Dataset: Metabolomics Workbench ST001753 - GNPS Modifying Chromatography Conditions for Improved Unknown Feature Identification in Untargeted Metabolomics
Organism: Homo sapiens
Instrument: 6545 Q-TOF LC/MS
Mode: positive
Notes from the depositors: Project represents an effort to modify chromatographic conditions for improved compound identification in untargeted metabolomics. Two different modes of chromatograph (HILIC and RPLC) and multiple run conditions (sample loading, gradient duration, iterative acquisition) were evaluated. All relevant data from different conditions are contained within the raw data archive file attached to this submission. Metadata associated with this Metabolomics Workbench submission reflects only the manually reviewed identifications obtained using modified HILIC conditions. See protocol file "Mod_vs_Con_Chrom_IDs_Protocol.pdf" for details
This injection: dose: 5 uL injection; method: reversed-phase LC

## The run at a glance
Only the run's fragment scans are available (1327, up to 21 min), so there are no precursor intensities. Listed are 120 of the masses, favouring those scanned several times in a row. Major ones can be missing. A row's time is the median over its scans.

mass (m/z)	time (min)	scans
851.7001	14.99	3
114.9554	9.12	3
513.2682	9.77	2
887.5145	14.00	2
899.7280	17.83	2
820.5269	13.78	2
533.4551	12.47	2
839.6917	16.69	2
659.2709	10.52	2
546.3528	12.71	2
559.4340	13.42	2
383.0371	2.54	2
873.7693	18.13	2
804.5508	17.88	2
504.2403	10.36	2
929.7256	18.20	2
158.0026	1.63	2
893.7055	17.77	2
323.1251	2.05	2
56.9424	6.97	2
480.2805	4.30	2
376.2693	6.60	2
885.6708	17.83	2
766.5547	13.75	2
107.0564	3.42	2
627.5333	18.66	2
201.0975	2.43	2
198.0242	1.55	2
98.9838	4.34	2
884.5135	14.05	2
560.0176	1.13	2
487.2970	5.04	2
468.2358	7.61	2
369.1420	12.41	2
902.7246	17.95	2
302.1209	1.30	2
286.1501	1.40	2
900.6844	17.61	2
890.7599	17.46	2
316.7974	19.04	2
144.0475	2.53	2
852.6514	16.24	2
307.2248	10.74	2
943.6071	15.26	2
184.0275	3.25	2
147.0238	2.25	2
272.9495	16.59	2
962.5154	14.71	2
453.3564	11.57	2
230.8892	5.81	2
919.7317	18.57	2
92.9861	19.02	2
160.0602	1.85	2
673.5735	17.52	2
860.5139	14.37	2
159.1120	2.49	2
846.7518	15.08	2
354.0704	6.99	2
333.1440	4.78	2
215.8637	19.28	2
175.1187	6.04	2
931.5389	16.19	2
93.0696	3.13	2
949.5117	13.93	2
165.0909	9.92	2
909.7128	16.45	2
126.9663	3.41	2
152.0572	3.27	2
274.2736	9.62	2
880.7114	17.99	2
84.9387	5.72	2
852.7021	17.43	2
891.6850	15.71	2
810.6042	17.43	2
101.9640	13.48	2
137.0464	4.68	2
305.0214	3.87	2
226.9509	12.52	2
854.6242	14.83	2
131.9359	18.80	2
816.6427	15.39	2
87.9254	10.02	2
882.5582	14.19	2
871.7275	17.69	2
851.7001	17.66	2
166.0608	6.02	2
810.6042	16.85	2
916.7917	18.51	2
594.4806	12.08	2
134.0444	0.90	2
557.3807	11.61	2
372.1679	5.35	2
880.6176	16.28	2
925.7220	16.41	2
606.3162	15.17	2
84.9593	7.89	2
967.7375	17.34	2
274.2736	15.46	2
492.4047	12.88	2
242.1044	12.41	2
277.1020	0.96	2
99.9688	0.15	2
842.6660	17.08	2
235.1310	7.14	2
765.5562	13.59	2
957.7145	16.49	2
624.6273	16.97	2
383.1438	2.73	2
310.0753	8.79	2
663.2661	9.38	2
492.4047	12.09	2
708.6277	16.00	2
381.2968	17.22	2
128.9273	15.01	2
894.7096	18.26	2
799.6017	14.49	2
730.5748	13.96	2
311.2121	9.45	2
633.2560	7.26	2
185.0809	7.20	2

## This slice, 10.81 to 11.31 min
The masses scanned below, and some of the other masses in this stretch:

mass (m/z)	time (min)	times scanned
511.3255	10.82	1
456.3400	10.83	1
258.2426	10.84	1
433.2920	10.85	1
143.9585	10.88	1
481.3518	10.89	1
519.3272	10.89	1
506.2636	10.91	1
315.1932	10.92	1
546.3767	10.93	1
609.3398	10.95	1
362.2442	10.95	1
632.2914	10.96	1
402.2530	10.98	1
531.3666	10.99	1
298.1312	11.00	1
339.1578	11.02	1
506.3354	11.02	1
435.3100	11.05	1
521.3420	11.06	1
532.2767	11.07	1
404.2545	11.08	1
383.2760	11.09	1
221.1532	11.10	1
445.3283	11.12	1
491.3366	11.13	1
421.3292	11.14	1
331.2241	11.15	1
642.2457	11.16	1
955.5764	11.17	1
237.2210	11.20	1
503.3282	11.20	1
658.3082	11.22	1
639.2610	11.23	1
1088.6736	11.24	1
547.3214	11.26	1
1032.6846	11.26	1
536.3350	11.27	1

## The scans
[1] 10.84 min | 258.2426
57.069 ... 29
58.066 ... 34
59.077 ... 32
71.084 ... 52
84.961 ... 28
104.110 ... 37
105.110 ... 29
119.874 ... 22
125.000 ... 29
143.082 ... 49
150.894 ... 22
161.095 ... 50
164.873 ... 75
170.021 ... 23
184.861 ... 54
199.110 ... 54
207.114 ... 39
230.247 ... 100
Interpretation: Ion formula C15H32NO2+; adduct and structure open. Some main peaks are unassigned, so the spectrum may be mixed.

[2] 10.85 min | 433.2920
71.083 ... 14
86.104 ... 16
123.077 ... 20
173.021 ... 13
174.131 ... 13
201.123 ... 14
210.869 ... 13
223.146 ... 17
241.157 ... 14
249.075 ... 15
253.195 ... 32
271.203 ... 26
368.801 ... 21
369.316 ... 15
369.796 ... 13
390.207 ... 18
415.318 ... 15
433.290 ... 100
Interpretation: Ion formula probably C24H42NaO5+. Another ion of the same compound would help confirm this.

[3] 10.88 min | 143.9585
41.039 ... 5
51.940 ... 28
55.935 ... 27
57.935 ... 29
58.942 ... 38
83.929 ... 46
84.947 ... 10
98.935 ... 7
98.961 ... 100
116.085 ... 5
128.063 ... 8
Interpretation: Likely inorganic or metal-containing ion.

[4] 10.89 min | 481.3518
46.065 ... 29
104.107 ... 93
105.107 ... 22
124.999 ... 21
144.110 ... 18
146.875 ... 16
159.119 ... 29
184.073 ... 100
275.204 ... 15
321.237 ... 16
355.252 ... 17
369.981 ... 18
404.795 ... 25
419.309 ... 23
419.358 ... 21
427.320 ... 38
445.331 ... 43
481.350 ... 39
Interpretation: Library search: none. No confident formula. Neutral losses: 2 H2O to 445.331, 3 H2O to 427.320. By mass alone: 104.107 C5H14NO+, 46.065 C2H8N+.

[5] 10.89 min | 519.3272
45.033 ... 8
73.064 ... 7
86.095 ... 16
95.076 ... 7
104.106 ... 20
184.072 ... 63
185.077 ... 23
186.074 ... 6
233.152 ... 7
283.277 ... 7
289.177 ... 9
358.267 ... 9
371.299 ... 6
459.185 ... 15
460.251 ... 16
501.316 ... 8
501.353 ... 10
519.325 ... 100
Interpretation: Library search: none. No confident formula. Neutral losses: H2O to 501.316, C3H9N to 460.251. By mass alone: 104.106 C5H14NO+, 86.095 C5H12N+, 45.033 C2H5O+.

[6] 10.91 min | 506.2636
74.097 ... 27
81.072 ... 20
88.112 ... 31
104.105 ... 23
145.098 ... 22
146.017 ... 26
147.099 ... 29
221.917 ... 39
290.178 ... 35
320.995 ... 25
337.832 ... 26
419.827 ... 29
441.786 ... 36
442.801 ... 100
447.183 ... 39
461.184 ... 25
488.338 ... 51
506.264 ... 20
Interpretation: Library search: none. No confident formula. By mass alone: 88.112 C5H14N+, 74.097 C4H12N+.

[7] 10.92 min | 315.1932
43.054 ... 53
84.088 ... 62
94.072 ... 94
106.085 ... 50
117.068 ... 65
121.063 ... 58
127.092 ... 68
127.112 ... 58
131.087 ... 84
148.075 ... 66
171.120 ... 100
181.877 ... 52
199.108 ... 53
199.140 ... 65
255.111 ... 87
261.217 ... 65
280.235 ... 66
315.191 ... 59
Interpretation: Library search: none. No confident formula. By mass alone: 127.112 C8H15O+, 106.085 C4H12NO2+, 43.054 C3H7+.

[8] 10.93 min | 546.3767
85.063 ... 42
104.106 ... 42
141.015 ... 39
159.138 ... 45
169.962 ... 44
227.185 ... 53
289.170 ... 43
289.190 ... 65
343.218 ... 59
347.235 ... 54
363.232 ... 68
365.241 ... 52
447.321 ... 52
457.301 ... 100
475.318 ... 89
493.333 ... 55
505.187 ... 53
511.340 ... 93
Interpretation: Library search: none. No confident formula. Neutral losses: H2O + NH3 to 511.340. By mass alone: 104.106 C5H14NO+.

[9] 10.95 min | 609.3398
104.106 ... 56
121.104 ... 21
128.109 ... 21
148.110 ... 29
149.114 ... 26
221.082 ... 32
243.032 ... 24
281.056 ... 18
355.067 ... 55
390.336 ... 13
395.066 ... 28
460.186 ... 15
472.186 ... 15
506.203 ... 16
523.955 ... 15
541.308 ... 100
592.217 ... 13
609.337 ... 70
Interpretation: Ion formula probably C34H50NaO8+. Another ion of the same compound would help confirm this. Some main peaks are unassigned, so the spectrum may be mixed.

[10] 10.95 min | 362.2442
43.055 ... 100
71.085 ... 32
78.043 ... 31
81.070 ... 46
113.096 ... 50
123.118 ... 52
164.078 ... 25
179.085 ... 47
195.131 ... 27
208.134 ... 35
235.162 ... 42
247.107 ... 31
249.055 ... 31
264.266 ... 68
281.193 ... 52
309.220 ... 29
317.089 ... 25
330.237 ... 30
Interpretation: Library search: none. No confident formula. Neutral losses: H3PO4 to 264.266. By mass alone: 81.070 C6H9+, 71.085 C5H11+, 43.055 C3H7+.

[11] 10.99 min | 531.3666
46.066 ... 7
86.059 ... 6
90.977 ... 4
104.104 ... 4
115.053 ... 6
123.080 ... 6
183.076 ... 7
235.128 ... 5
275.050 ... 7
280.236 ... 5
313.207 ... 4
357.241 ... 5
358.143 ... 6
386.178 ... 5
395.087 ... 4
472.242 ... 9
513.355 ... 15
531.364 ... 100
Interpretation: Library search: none. No confident formula. Neutral losses: H2O to 513.355. By mass alone: 86.059 C4H8NO+, 46.066 C2H8N+.

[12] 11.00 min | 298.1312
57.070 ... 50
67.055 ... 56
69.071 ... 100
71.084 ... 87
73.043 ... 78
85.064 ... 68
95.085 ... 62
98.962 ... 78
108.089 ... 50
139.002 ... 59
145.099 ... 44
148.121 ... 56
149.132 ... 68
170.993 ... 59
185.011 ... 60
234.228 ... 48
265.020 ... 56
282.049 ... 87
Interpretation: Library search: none. No confident formula. By mass alone: 149.132 C11H17+, 95.085 C7H11+, 71.084 C5H11+, 69.071 C5H9+, 67.055 C5H7+, 57.070 C4H9+.

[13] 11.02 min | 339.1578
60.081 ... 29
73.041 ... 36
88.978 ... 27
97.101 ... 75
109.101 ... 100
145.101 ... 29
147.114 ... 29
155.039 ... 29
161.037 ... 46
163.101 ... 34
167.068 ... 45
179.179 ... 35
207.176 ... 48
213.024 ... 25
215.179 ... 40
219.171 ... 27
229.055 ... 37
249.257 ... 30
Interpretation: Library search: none. No confident formula. By mass alone: 145.101 C11H13+, 109.101 C8H13+, 97.101 C7H13+, 60.081 C3H10N+.

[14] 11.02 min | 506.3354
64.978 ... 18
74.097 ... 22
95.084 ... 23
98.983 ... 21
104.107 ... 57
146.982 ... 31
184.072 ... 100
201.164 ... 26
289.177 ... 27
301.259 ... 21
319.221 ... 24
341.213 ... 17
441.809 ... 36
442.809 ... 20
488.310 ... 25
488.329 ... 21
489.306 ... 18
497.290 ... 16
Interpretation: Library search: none. No confident formula. Neutral losses: NH3 to 489.306. By mass alone: 104.107 C5H14NO+, 74.097 C4H12N+.

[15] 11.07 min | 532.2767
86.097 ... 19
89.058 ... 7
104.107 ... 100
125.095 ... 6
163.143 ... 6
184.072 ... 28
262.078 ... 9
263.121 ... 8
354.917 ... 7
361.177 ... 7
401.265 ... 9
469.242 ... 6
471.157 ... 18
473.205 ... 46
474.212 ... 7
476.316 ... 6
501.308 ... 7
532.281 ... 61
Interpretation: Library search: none. No confident formula. Neutral losses: C3H9N to 473.205. By mass alone: 163.143 C7H19N2O2+, 104.107 C5H14NO+, 86.097 C5H12N+.

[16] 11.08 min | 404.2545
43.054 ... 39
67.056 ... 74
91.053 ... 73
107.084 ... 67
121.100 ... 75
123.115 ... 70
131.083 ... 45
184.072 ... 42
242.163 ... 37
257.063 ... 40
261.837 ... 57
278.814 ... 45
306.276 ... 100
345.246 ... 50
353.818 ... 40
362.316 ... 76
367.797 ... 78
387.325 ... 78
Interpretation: Ion formula probably C18H40NNaO5P+. Another ion of the same compound would help confirm this.

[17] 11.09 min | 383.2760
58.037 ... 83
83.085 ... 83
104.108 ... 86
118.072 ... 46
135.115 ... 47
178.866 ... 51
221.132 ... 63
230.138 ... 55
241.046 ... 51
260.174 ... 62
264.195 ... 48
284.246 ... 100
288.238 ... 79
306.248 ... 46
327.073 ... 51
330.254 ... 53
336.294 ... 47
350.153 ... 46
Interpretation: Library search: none. No confident formula. By mass alone: 104.108 C5H14NO+, 83.085 C6H11+.

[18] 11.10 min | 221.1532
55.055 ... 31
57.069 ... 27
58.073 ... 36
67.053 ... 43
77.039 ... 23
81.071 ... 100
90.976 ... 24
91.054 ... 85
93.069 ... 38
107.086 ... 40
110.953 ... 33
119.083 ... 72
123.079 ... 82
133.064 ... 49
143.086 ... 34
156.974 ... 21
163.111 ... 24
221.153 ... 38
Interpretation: Ion formula C14H21O2+; adduct and structure open.
Fragment ions: 55.055 = C4H7+; 57.069 = C4H9+; 77.039 = C6H5+; 81.071 = C6H9+; 91.054 = C7H7+; 93.069 = C7H9+; 107.086 = C8H11+; 133.064 = C9H9O+; 143.086 = C11H11+; 163.111 = C11H15O+; 221.153 = precursor

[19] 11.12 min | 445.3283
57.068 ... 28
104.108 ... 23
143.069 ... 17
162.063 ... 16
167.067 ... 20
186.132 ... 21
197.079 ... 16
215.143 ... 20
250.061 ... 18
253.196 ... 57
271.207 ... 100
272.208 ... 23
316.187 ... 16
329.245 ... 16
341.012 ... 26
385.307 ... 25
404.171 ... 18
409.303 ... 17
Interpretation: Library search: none. No confident formula. Neutral losses: C2H4O2 to 385.307. By mass alone: 104.108 C5H14NO+.

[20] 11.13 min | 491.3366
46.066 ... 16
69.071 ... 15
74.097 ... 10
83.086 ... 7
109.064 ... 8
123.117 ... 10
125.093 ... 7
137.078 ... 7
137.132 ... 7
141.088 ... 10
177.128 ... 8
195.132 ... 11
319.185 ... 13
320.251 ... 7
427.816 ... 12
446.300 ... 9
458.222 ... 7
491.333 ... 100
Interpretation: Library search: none. No confident formula. By mass alone: 137.132 C10H17+, 123.117 C9H15+, 83.086 C6H11+, 74.097 C4H12N+, 69.071 C5H9+.

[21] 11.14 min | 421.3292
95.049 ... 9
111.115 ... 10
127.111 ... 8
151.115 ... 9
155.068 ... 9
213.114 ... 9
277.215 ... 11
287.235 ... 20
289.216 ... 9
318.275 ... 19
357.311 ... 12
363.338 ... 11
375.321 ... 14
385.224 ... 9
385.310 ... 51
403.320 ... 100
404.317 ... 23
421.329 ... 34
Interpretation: Ion formula probably C26H45O4+.
Fragment ions: 95.049 = C6H7O+; 127.111 = C8H15O+; 277.215 = C18H29O2+; 287.235 = C20H31O+; 289.216 = C19H29O2+; 385.310 = C26H41O2+; 403.320 = C26H43O3+; 421.329 = precursor
Structure candidates for C26H44O4 [M+H]+, most likely first: Obeticholic acid, CCC1C(O)C2C3CCC(C(C)CCC(=O)O)C3(C)CCC2C2(C)CCC(O)CC12 (9%); CC(C)CCCC(C)C1CCC2C3CC(C(=O)O)C(C)(CCC(=O)O)C3CCC12C (4%); other (87%)

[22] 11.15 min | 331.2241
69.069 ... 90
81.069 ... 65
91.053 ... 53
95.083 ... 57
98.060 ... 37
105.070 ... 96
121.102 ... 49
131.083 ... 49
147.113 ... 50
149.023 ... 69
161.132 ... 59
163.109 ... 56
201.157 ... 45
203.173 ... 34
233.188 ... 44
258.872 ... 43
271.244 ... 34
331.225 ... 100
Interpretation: Ion formula probably C19H32NaO3+. Another ion of the same compound would help confirm this.
Fragment ions: 69.069 = C5H9+; 81.069 = C6H9+; 105.070 = C8H9+; 121.102 = C9H13+; 161.132 = C12H17+; 163.109 = C9H16NaO+; 331.225 = precursor

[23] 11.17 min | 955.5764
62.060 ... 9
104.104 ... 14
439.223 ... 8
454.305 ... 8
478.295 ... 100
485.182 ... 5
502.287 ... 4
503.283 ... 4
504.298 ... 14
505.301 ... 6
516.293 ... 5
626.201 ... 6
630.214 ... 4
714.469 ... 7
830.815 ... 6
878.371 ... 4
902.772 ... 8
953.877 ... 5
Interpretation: A weak lead: LPE 18:2, C23H44NO7P, [2M+H]+. Another ion of the same compound would help confirm this.
Fragment ions: 62.060 = C2H8NO+; 714.469 = C38H69NO9P+

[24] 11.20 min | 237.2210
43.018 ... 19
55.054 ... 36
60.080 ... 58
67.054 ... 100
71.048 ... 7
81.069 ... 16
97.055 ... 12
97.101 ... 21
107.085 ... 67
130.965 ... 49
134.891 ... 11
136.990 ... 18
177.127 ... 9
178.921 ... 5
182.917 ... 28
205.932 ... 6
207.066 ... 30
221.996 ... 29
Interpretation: Ion C16H29O+, likely [M+H]+ of C16H28O; structure open.
Fragment ions: 43.018 = C2H3O+; 55.054 = C4H7+; 67.054 = C5H7+; 81.069 = C6H9+; 97.101 = C7H13+; 107.085 = C8H11+

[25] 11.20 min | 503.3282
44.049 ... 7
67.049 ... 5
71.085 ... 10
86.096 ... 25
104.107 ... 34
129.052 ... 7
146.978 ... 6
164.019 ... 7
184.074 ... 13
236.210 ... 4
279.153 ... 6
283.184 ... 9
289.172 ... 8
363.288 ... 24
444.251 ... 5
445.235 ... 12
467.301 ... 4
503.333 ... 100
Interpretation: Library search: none. No confident formula. By mass alone: 104.107 C5H14NO+, 86.096 C5H12N+, 71.085 C5H11+, 44.049 C2H6N+.

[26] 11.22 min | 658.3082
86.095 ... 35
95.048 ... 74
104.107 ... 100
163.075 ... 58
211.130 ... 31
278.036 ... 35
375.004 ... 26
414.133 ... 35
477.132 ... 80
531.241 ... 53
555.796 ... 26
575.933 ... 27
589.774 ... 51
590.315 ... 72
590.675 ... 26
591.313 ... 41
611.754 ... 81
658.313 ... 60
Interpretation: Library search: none. No confident formula. By mass alone: 104.107 C5H14NO+, 86.095 C5H12N+.

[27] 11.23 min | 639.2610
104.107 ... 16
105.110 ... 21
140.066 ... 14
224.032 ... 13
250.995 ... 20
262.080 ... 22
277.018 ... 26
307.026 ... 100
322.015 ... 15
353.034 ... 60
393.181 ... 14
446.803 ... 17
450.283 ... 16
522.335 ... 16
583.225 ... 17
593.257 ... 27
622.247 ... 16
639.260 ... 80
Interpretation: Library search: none. No confident formula. Neutral losses: CH2O2 to 593.257. By mass alone: 104.107 C5H14NO+.

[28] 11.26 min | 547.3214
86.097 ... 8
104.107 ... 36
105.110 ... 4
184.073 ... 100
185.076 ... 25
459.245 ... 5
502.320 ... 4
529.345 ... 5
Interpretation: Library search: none. No confident formula. By mass alone: 104.107 C5H14NO+, 86.097 C5H12N+.

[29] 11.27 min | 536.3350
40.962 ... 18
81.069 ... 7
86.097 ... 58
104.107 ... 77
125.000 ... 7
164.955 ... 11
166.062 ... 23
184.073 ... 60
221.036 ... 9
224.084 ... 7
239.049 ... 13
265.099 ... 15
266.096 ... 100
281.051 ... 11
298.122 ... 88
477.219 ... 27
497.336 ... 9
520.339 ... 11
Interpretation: Ion C26H51NO8P+, likely [M+H]+ of C26H50NO8P; structure open.

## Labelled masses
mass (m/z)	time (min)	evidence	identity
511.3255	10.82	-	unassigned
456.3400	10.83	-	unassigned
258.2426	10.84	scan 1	probably C15H32NO2+ (the spectrum may be mixed)
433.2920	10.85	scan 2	tentatively C24H42NaO5+
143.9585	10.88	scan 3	probably an inorganic or metal-containing ion
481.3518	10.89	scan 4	unassigned
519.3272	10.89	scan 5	unassigned
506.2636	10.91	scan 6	unassigned
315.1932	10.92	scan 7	unassigned
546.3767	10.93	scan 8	unassigned
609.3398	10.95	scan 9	tentatively C34H50NaO8+ (the spectrum may be mixed)
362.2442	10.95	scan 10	unassigned
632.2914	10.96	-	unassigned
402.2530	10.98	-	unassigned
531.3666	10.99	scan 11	unassigned
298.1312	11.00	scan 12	unassigned
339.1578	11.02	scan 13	unassigned
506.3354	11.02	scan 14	unassigned
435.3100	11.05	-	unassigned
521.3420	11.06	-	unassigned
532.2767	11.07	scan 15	unassigned
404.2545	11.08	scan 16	tentatively C18H40NNaO5P+
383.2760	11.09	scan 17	unassigned
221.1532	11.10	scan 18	C14H21O2+
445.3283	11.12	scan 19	unassigned
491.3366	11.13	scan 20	unassigned
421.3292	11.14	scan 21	tentatively C26H45O4+
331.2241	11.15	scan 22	tentatively C19H32NaO3+
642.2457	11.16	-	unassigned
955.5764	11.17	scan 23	tentatively LPE 18:2, C23H44NO7P [2M+H]+
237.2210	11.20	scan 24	probably C16H28O [M+H]+
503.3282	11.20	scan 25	unassigned
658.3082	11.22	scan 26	unassigned
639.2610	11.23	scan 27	unassigned
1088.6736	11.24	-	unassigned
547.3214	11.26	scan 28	unassigned
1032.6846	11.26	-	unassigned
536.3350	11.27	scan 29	probably C26H50NO8P [M+H]+